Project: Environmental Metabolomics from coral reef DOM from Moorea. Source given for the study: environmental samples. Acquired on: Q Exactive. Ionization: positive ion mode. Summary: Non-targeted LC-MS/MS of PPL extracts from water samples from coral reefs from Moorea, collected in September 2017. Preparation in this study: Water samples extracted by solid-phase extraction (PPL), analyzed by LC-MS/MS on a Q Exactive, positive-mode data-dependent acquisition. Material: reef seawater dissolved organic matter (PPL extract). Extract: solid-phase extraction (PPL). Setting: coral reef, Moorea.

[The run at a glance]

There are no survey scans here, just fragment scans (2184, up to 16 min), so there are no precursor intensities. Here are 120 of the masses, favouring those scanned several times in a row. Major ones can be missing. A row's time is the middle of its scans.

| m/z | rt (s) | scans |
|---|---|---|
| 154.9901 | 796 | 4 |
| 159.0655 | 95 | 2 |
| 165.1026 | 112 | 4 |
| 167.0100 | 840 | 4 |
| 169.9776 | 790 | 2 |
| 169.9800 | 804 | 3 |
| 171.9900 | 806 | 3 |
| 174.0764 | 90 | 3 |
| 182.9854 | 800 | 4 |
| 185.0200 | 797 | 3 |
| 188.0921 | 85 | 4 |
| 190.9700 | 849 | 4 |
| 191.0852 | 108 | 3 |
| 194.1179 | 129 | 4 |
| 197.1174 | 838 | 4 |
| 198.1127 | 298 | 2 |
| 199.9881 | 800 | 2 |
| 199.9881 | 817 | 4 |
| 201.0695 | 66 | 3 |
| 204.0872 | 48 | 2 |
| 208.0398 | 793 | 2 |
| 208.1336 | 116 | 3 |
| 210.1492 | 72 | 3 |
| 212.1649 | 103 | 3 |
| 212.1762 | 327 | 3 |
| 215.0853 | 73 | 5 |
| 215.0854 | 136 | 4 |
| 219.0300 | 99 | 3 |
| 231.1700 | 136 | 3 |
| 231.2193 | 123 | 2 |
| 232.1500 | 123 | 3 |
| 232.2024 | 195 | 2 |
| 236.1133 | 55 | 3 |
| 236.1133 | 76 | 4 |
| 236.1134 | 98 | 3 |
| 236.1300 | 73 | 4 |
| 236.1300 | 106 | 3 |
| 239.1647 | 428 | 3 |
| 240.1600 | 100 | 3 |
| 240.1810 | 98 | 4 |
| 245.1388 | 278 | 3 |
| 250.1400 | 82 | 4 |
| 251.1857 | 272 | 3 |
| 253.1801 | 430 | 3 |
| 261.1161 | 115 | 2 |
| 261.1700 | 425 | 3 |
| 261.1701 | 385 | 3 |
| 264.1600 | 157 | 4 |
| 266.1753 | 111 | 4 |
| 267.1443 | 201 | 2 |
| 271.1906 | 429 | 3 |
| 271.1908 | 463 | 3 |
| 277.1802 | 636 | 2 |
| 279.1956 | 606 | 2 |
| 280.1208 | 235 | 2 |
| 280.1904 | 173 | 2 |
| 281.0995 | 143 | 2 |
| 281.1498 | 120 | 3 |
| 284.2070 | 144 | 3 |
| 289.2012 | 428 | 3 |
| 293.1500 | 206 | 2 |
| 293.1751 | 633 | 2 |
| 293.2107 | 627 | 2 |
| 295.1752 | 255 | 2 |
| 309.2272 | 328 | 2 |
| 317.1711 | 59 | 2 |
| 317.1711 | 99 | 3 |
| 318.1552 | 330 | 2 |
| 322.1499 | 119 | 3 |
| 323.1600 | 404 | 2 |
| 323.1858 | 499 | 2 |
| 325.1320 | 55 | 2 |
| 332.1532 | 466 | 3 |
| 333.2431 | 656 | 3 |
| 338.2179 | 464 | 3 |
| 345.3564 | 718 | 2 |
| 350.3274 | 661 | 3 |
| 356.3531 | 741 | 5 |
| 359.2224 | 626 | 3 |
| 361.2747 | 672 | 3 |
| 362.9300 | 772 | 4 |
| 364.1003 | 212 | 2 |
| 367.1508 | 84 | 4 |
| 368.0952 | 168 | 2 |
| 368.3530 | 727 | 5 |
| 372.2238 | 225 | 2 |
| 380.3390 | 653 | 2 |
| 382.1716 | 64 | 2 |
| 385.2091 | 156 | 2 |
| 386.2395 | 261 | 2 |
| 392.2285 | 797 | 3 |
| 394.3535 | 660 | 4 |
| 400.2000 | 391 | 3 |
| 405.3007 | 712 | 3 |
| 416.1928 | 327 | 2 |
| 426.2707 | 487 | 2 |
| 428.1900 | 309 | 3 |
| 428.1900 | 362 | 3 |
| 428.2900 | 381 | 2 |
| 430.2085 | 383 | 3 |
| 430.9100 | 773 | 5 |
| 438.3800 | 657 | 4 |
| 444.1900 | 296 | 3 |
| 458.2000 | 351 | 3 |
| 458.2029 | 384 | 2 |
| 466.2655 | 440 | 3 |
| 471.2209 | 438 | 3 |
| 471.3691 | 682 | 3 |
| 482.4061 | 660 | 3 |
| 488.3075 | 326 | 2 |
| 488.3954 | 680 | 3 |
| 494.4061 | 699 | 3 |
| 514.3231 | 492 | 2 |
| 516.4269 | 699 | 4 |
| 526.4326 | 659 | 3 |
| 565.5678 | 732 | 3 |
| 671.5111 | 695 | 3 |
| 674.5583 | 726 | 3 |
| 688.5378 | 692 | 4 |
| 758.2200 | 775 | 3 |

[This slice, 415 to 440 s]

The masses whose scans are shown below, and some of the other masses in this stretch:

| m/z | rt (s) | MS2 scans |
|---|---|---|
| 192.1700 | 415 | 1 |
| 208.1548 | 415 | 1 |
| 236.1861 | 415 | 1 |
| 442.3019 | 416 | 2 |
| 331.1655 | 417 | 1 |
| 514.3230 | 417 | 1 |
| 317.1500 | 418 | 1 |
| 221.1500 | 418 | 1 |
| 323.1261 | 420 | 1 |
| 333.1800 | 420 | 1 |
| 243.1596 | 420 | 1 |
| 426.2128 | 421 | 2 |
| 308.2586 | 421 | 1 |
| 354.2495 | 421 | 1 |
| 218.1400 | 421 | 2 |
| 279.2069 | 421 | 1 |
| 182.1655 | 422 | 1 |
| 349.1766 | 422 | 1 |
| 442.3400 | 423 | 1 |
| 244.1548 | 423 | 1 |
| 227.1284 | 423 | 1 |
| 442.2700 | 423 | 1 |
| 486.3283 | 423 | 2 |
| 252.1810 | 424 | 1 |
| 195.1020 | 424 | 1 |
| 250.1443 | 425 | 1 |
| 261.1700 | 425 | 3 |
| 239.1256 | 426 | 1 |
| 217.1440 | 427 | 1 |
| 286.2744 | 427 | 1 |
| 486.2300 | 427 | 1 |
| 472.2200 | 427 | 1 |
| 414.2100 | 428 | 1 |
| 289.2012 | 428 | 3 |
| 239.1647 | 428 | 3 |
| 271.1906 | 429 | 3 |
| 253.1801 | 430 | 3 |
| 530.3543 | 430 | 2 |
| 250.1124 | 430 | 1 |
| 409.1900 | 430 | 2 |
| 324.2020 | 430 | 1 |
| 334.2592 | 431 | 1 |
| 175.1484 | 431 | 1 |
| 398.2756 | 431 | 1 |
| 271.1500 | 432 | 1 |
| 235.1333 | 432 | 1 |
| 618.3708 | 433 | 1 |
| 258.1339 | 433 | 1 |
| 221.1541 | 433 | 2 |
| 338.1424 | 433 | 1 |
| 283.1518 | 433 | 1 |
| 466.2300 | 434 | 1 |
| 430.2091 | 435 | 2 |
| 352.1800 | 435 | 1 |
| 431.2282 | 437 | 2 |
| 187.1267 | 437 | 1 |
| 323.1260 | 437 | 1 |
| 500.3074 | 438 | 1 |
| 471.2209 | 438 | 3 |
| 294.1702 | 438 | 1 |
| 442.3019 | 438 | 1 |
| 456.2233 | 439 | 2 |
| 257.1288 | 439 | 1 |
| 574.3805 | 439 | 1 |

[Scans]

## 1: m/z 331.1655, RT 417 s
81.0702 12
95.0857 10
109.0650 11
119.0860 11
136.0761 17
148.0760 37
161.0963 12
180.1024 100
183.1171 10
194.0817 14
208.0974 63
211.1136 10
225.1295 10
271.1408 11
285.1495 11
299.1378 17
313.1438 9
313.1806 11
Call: Composition C18H23N2O4+; not identified further.
Peaks:
- 208.0974 C11H14NO3+ (C7H9NO lost)
- 194.0817 C10H12NO3+ (C8H11NO lost)
- 183.1171 C14H15+ (C4H8N2O4 lost)
- 180.1024 C10H14NO2+ (C8H9NO2 lost)
- 161.0963 C11H13O+ (C7H10N2O3 lost)
- 148.0760 C9H10NO+ (C9H13NO3 lost)
- 136.0761 C8H10NO+ (C10H13NO3 lost)
- 119.0860 C9H11+
- 109.0650 C7H9O+
- 95.0857 C7H11+
- 81.0702 C6H9+

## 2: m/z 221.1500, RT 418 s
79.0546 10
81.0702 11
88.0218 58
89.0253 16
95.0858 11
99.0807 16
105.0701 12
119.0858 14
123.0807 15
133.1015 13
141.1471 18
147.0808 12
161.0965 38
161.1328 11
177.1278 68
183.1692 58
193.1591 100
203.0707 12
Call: Low-mass fragments fit 99.0807 C6H11O+, 95.0858 C7H11+, 81.0702 C6H9+.

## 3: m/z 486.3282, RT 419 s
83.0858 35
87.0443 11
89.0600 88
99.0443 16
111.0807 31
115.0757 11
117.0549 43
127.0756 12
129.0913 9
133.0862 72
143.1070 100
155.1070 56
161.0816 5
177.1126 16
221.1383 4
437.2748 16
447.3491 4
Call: C22H48NO10+; most likely C22H44O10 as [M+NH4]+. No structure assigned.
Peaks:
- 437.2748 C21H41O9+
- 221.1383 C10H21O5+
- 177.1126 C8H17O4+
- 161.0816 C7H13O4+
- 155.1070 C9H15O2+
- 143.1070 C8H15O2+
- 133.0862 C6H13O3+
- 129.0913 C7H13O2+
- 127.0756 C7H11O2+
- 117.0549 C5H9O3+
- 115.0757 C6H11O2+
- 111.0807 C7H11O+
- 99.0443 C5H7O2+
- 89.0600 C4H9O2+
- 87.0443 C4H7O2+
- 83.0858 C6H11+

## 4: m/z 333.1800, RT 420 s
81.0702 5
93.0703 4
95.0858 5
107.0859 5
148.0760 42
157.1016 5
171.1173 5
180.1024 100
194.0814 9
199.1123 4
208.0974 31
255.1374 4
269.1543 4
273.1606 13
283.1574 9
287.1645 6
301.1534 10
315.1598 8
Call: C18H25N2O4+; most likely C18H24N2O4 as [M+H]+. No structure assigned.
Peaks:
- 273.1606 C16H21N2O2+ (C2H4O2 lost)
- 255.1374 C17H19O2+ (CH6N2O2 lost)
- 208.0974 C11H14NO3+ (C7H11NO lost)
- 199.1123 C14H15O+ (C4H10N2O3 lost)
- 194.0814 C10H12NO3+ (C8H13NO lost)
- 180.1024 C10H14NO2+ (C8H11NO2 lost)
- 171.1173 C13H15+ (C5H10N2O4 lost)
- 157.1016 C12H13+ (C6H12N2O4 lost)
- 148.0760 C9H10NO+ (C9H15NO3 lost)
- 107.0859 C8H11+
- 95.0858 C7H11+
- 93.0703 C7H9+
- 81.0702 C6H9+

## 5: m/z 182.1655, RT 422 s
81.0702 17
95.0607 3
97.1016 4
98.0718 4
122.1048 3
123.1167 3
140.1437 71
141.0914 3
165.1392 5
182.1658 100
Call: Composition C10H20N3+; not identified further.
Peaks:
- 182.1658 C10H20N3+ precursor
- 165.1392 C10H17N2+ (NH3 lost)
- 140.1437 C9H18N+ (CH2N2 lost)
- 123.1167 C9H15+ (CH5N3 lost)
- 98.0718 C4H8N3+ (C6H12 lost)
- 97.1016 C7H13+ (C3H7N3 lost)
- 95.0607 C5H7N2+ (C5H13N lost)
- 81.0702 C6H9+ (C4H11N3 lost)

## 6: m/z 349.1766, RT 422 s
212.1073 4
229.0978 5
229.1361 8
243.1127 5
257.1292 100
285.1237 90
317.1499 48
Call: C18H25N2O5+; most likely C18H24N2O5 as [M+H]+. No structure assigned.
Peaks:
- 317.1499 C17H21N2O4+ (CH4O lost)
- 285.1237 C16H17N2O3+
- 257.1292 C15H17N2O2+ (C3H8O3 lost)
- 243.1127 C14H15N2O2+ (C4H10O3 lost)
- 229.0978 C13H13N2O2+ (C5H12O3 lost)
- 212.1073 C14H14NO+ (C4H11NO4 lost)

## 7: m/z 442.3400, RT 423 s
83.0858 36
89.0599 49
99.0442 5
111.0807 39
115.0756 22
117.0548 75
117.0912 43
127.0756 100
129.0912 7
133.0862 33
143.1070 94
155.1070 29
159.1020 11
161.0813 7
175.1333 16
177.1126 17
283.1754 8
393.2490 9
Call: C21H48NO8+; most likely C21H44O8 as [M+NH4]+. No structure assigned.
Peaks:
- 283.1754 C12H27O7+ (C9H21NO lost)
- 177.1126 C8H17O4+
- 175.1333 C9H19O3+
- 161.0813 C7H13O4+
- 159.1020 C8H15O3+
- 155.1070 C9H15O2+
- 143.1070 C8H15O2+
- 133.0862 C6H13O3+
- 129.0912 C7H13O2+
- 127.0756 C7H11O2+
- 117.0912 C6H13O2+
- 117.0548 C5H9O3+
- 115.0756 C6H11O2+
- 111.0807 C7H11O+
- 99.0442 C5H7O2+
- 89.0599 C4H9O2+
- 83.0858 C6H11+

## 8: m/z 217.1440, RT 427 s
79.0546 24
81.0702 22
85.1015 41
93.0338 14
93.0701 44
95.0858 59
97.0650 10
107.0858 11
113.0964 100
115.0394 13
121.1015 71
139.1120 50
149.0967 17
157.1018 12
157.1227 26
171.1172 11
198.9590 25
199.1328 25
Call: C11H21O4+; most likely C11H20O4 as [M+H]+. No structure assigned.
Peaks:
- 199.1328 C11H19O3+ (H2O lost)
- 157.1227 C9H17O2+ (C2H4O2 lost)
- 149.0967 C10H13O+
- 139.1120 C9H15O+ (C2H6O3 lost)
- 121.1015 C9H13+
- 115.0394 C5H7O3+ (C6H14O lost)
- 113.0964 C7H13O+ (C4H8O3 lost)
- 107.0858 C8H11+
- 97.0650 C6H9O+ (C5H12O3 lost)
- 95.0858 C7H11+ (C4H10O4 lost)
- 93.0701 C7H9+
- 93.0338 C6H5O+
- 85.1015 C6H13+ (C5H8O4 lost)
- 81.0702 C6H9+ (C5H12O4 lost)
- 79.0546 C6H7+

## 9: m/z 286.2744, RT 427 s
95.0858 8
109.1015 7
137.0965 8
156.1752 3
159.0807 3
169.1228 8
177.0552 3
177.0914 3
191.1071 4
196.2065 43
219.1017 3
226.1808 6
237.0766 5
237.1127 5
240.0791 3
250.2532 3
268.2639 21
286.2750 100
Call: C17H36NO2+; most likely C17H35NO2 as [M+H]+. No structure assigned.
Peaks:
- 286.2750 C17H36NO2+ precursor
- 268.2639 C17H34NO+ (H2O lost)
- 250.2532 C17H32N+ (2 H2O lost)
- 196.2065 C13H26N+ (C4H10O2 lost)
- 156.1752 C10H22N+ (C7H14O2 lost)
- 137.0965 C9H13O+
- 109.1015 C8H13+
- 95.0858 C7H11+

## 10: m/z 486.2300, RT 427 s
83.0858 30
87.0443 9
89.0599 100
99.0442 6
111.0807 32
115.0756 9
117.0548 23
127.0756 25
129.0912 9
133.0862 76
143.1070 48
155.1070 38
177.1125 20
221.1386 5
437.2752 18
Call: Low-mass fragments fit 155.1070 C9H15O2+, 143.1070 C8H15O2+, 133.0862 C6H13O3+, 129.0912 C7H13O2+, 127.0756 C7H11O2+, 117.0548 C5H9O3+, 115.0756 C6H11O2+, 111.0807 C7H11O+, 99.0442 C5H7O2+, 89.0599 C4H9O2+, 87.0443 C4H7O2+, 83.0858 C6H11+. Possible markers: 133.0862 (polyethylene glycol unit), 89.0599 (polyethylene glycol unit).

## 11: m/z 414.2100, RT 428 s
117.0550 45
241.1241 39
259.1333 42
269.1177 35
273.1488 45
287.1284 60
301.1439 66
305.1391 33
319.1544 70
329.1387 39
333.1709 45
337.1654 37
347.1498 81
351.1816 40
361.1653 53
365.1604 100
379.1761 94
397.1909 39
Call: Low-mass fragments fit 117.0550 C5H9O3+.

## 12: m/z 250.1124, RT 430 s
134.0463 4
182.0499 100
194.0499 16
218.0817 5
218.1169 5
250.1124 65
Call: [M+H]+ of C11H15N5S; best candidate, uncertain: N-(3-methylbut-2-enyl)-2-methylsulfanyl-7H-purin-6-amine, CSc1nc(NCC=C(C)C)c2[nH]cnc2n1.
Structure candidates for C11H15N5S [M+H]+, most likely first:
- N-(3-methylbut-2-enyl)-2-methylsulfanyl-7H-purin-6-amine, CSc1nc(NCC=C(C)C)c2[nH]cnc2n1 0.58
- not listed 0.42
Peaks:
- 250.1124 C11H16N5S+ precursor
- 194.0499 C7H8N5S+ (C4H8 lost)
- 182.0499 C6H8N5S+ (C5H8 lost)
- 134.0463 C5H4N5+ (C6H12S lost)

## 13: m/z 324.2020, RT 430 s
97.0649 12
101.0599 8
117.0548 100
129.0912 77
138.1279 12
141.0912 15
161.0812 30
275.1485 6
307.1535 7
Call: C14H30NO7+; most likely C14H26O7 as [M+NH4]+. No structure assigned.
Peaks:
- 275.1485 C13H23O6+
- 161.0812 C7H13O4+ (C7H17NO3 lost)
- 141.0912 C8H13O2+
- 129.0912 C7H13O2+ (C7H17NO5 lost)
- 117.0548 C5H9O3+
- 101.0599 C5H9O2+
- 97.0649 C6H9O+

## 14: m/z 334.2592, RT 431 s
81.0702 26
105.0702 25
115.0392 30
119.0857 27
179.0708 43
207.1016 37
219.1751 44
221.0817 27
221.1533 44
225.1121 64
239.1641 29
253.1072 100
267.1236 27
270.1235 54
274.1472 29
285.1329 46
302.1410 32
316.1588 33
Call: Tentative composition C17H36NO5+. This scan alone may not settle the call.

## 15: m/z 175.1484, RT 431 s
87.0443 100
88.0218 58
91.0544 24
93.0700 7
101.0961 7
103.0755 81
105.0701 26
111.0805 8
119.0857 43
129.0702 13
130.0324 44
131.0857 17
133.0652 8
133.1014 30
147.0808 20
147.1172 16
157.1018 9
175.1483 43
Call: Composition C13H19+; not identified further.

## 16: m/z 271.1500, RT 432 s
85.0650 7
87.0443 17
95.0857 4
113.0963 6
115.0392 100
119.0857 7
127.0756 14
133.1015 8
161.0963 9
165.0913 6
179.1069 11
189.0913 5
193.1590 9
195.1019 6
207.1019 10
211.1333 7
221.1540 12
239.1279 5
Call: Low-mass fragments fit 133.1015 C10H13+, 119.0857 C9H11+, 113.0963 C7H13O+, 87.0443 C4H7O2+, 85.0650 C5H9O+.

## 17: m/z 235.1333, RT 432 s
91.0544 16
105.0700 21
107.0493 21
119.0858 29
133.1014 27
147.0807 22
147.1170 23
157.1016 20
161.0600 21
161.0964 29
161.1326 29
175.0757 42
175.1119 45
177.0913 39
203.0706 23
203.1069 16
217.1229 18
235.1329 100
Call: Composition C14H19O3+; not identified further.
Peaks:
- 235.1329 C14H19O3+ precursor
- 217.1229 C14H17O2+ (H2O lost)
- 203.1069 C13H15O2+ (CH4O lost)
- 177.0913 C11H13O2+ (C3H6O lost)
- 175.1119 C12H15O+ (C2H4O2 lost)
- 175.0757 C11H11O2+ (C3H8O lost)
- 161.1326 C12H17+ (C2H2O3 lost)
- 161.0964 C11H13O+ (C3H6O2 lost)
- 161.0600 C10H9O2+ (C4H10O lost)
- 157.1016 C12H13+ (C2H6O3 lost)
- 147.1170 C11H15+ (C3H4O3 lost)
- 147.0807 C10H11O+ (C4H8O2 lost)
- 133.1014 C10H13+ (C4H6O3 lost)
- 119.0858 C9H11+ (C5H8O3 lost)
- 107.0493 C7H7O+ (C7H12O2 lost)
- 105.0700 C8H9+ (C6H10O3 lost)
- 91.0544 C7H7+ (C7H12O3 lost)

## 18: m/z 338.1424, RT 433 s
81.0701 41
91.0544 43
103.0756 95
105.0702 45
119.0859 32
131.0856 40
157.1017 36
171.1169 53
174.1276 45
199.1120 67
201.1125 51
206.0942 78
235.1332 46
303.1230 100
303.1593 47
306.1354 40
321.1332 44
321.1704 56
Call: Low-mass fragments fit 174.1276 C12H16N+, 171.1169 C13H15+, 157.1017 C12H13+, 131.0856 C10H11+, 119.0859 C9H11+, 105.0702 C8H9+, 103.0756 C5H11O2+, 91.0544 C7H7+, 81.0701 C6H9+. Possible markers: 91.0544 (benzyl or tropylium).

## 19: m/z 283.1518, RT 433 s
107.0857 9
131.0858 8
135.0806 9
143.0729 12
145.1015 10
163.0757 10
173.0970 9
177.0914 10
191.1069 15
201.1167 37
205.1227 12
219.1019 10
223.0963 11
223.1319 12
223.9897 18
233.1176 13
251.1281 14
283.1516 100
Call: Low-mass fragments fit 145.1015 C11H13+, 131.0858 C10H11+, 107.0857 C8H11+.

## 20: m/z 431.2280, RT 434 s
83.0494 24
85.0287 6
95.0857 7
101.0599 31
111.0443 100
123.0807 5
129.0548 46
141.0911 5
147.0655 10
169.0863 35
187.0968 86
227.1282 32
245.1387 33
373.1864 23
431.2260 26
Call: C21H35O9+; most likely C21H34O9 as [M+H]+. No structure assigned.
Peaks:
- 431.2260 C21H35O9+ precursor
- 373.1864 C18H29O8+ (C3H6O lost)
- 245.1387 C12H21O5+ (C9H14O4 lost)
- 227.1282 C12H19O4+
- 187.0968 C9H15O4+
- 169.0863 C9H13O3+
- 147.0655 C6H11O4+
- 141.0911 C8H13O2+
- 129.0548 C6H9O3+
- 123.0807 C8H11O+
- 111.0443 C6H7O2+
- 101.0599 C5H9O2+
- 95.0857 C7H11+
- 85.0287 C4H5O2+
- 83.0494 C5H7O+

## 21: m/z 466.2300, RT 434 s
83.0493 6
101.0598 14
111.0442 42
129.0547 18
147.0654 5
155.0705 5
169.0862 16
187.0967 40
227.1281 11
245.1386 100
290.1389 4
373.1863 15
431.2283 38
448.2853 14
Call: Tentative composition C20H36NO11+.
Structure candidates for C20H32O11 [M+NH4]+, most likely first:
- CC(O)CC(=O)OC(C)CC(=O)OC(C)CC(=O)OC(C)CC(=O)OC(C)CC(=O)O 0.36
- not listed 0.64
Peaks:
- 373.1863 C18H29O8+ (C2H7NO3 lost)
- 245.1386 C12H21O5+
- 227.1281 C12H19O4+
- 187.0967 C9H15O4+
- 169.0862 C9H13O3+
- 155.0705 C8H11O3+
- 147.0654 C6H11O4+
- 129.0547 C6H9O3+
- 111.0442 C6H7O2+
- 101.0598 C5H9O2+
- 83.0493 C5H7O+

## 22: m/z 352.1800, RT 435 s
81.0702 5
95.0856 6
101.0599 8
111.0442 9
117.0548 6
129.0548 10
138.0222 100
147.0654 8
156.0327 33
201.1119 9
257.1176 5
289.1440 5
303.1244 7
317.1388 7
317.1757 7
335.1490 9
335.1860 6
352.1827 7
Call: Likely calcium adduct ion: CaC17H30NO4+.

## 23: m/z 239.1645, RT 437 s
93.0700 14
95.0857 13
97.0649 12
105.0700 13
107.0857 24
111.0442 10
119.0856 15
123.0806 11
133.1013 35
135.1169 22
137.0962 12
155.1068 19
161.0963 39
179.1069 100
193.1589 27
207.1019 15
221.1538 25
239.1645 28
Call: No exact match. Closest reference: Loliolide, CC1(C)CC(O)CC2(C)OC(=O)C=C12 ([M+H]+ 197.1172), shifted by +42.0470 (+C3H6). So [M+H]+ of C14H22O3. The formula is firmer than the structure.
Peaks:
- 239.1645 C14H23O3+ precursor
- 221.1538 C14H21O2+ (H2O lost)
- 193.1589 C13H21O+ (CH2O2 lost)
- 179.1069 C11H15O2+ (C3H8O lost)
- 161.0963 C11H13O+
- 155.1068 C9H15O2+ (C5H8O lost)
- 137.0962 C9H13O+ (C5H10O2 lost)
- 135.1169 C10H15+ (C4H8O3 lost)
- 133.1013 C10H13+ (C4H10O3 lost)
- 123.0806 C8H11O+ (C6H12O2 lost)
- 119.0856 C9H11+ (C5H12O3 lost)
- 107.0857 C8H11+ (C6H12O3 lost)
- 105.0700 C8H9+ (C6H14O3 lost)
- 95.0857 C7H11+ (C7H12O3 lost)
- 93.0700 C7H9+ (C7H14O3 lost)

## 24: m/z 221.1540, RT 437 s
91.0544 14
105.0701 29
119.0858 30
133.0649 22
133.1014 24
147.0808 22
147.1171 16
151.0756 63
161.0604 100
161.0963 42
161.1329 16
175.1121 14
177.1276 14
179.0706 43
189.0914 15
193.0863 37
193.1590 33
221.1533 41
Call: Comes out with scan 23, and together they fit one molecule, C14H22O3, as [M+H]+ there and [M+H-H2O]+ here. So this ion is probably C14H21O2+.
Peaks:
- 221.1533 C14H21O2+ precursor
- 193.1590 C13H21O+ (CO lost)
- 177.1276 C12H17O+ (C2H4O lost)
- 175.1121 C12H15O+ (C2H6O lost)
- 161.1329 C12H17+ (C2H4O2 lost)
- 161.0963 C11H13O+ (C3H8O lost)
- 151.0756 C9H11O2+ (C5H10 lost)
- 147.1171 C11H15+ (C3H6O2 lost)
- 147.0808 C10H11O+ (C4H10O lost)
- 133.1014 C10H13+ (C4H8O2 lost)
- 133.0649 C9H9O+ (C5H12O lost)
- 119.0858 C9H11+ (C5H10O2 lost)
- 105.0701 C8H9+ (C6H12O2 lost)
- 91.0544 C7H7+ (C7H14O2 lost)

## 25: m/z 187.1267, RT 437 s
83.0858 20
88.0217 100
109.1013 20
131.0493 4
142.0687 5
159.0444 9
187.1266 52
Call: Likely 3-cyclohexyl-1,1-dimethylthiourea, CN(C)C(=S)NC1CCCCC1 (C9H18N2S, [M+H]+).
Structure candidates for C9H18N2S [M+H]+, most likely first:
- 3-cyclohexyl-1,1-dimethylthiourea, CN(C)C(=S)NC1CCCCC1 0.73
- not listed 0.27
Peaks:
- 187.1266 C9H19N2S+ precursor
- 142.0687 C7H12NS+ (C2H7N lost)
- 109.1013 C8H13+ (CH6N2S lost)
- 88.0217 C3H6NS+ (C6H13N lost)
- 83.0858 C6H11+ (piece *C1CCCCC1)

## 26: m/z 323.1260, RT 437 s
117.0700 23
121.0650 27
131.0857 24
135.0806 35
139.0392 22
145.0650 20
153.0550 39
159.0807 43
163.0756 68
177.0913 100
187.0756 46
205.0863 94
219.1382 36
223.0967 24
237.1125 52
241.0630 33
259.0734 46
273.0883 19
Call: Tentative composition C18H20NaO4+. Another ion of the same compound would help confirm this.
Peaks:
- 237.1125 C13H17O4+ (C5H3Na lost)
- 223.0967 C12H15O4+ (C6H5Na lost)
- 219.1382 C14H19O2+ (C4HNaO2 lost)
- 205.0863 C12H13O3+ (C6H7NaO lost)
- 187.0756 C12H11O2+ (C6H9NaO2 lost)
- 177.0913 C11H13O2+ (C7H7NaO2 lost)
- 163.0756 C10H11O2+ (C8H9NaO2 lost)
- 159.0807 C11H11O+ (C7H9NaO3 lost)
- 153.0550 C8H9O3+ (C10H11NaO lost)
- 145.0650 C10H9O+ (C8H11NaO3 lost)
- 139.0392 C7H7O3+ (C11H13NaO lost)
- 135.0806 C9H11O+ (C9H9NaO3 lost)
- 131.0857 C10H11+ (C8H9NaO4 lost)
- 121.0650 C8H9O+
- 117.0700 C9H9+

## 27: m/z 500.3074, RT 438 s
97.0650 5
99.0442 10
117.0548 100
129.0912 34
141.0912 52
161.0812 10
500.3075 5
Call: C22H46NO11+; most likely C22H42O11 as [M+NH4]+. No structure assigned. Class: Carboxylic acids and derivatives.
Peaks:
- 500.3075 C22H46NO11+ precursor
- 161.0812 C7H13O4+
- 141.0912 C8H13O2+
- 129.0912 C7H13O2+
- 117.0548 C5H9O3+
- 99.0442 C5H7O2+
- 97.0650 C6H9O+

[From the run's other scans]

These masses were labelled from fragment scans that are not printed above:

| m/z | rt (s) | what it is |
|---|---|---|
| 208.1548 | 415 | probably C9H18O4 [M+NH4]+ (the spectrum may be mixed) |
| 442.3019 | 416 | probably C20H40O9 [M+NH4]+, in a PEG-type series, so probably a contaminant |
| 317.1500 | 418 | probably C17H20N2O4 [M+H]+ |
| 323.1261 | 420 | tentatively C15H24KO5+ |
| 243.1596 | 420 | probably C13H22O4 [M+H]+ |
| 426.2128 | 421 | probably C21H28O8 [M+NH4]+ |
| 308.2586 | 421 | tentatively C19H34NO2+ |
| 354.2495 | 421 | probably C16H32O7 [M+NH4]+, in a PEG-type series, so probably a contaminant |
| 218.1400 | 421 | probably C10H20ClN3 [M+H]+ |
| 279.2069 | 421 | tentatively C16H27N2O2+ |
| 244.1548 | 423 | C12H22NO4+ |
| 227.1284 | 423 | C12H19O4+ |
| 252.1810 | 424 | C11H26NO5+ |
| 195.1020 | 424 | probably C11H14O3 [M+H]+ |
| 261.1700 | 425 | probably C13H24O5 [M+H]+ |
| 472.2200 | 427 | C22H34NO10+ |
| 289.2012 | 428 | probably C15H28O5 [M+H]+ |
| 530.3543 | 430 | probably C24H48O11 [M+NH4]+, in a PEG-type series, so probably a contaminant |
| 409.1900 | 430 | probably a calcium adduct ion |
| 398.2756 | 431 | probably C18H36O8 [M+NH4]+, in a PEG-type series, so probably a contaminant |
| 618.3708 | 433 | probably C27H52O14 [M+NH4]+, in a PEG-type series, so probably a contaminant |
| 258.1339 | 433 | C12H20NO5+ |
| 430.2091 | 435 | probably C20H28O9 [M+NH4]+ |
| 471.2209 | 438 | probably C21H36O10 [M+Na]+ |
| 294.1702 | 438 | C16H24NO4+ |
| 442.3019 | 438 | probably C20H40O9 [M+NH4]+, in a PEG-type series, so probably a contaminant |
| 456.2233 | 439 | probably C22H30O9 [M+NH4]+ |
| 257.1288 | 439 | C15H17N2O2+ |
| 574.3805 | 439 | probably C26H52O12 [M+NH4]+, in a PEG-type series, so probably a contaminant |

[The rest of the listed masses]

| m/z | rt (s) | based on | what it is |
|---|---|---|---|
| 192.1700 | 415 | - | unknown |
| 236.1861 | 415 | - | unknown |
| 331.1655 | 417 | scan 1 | C18H23N2O4+ |
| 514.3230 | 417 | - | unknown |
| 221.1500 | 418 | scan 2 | unknown |
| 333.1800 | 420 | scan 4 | probably C18H24N2O4 [M+H]+ |
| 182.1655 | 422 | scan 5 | C10H20N3+ |
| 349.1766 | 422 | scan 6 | probably C18H24N2O5 [M+H]+ |
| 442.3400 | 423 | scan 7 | probably C21H44O8 [M+NH4]+ |
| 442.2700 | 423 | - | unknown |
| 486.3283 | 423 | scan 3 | probably C22H44O10 [M+NH4]+, in a PEG-type series, so probably a contaminant |
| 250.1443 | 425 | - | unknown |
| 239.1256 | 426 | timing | probably [M+Na]+ of the molecule that gives 217.1440 (C11H20O4) |
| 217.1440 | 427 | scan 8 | probably C11H20O4 [M+H]+ |
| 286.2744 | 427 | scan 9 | probably C17H35NO2 [M+H]+ |
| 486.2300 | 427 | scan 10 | unknown |
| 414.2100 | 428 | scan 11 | unknown |
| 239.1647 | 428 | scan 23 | probably C14H22O3 [M+H]+ |
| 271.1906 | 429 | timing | probably [M+H-H2O]+ of the molecule that gives 289.2012 (C15H28O5) |
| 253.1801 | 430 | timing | probably [M+H-2H2O]+ of the molecule that gives 289.2012 (C15H28O5) |
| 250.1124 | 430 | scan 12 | tentatively N-(3-methylbut-2-enyl)-2-methylsulfanyl-7H-purin-6-amine, C11H15N5S [M+H]+ |
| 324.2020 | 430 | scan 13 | probably C14H26O7 [M+NH4]+ |
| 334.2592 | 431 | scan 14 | tentatively C17H36NO5+ |
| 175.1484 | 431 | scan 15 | probably C13H19+ |
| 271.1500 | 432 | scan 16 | unknown |
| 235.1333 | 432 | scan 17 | C14H19O3+ |
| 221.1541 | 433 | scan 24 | C14H21O2+ |
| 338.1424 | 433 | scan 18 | unknown |
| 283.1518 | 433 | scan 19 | unknown |
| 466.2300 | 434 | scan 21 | tentatively C20H36NO11+ |
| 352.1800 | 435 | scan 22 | probably a calcium adduct ion |
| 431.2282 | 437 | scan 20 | probably C21H34O9 [M+H]+ |
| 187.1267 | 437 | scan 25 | likely 3-cyclohexyl-1,1-dimethylthiourea, C9H18N2S [M+H]+ |
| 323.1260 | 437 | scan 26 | tentatively C18H20NaO4+ |
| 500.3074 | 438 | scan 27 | probably C22H42O11 [M+NH4]+ |

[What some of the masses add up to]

- At 427 s, 2 masses probably come from one molecule, C11H20O4: 217.1440 [M+H]+ and 239.1256 [M+Na]+.
- At 428 s, 3 masses probably come from one molecule, C15H28O5: 289.2012 [M+H]+, 271.1906 [M+H-H2O]+ and 253.1801 [M+H-2H2O]+.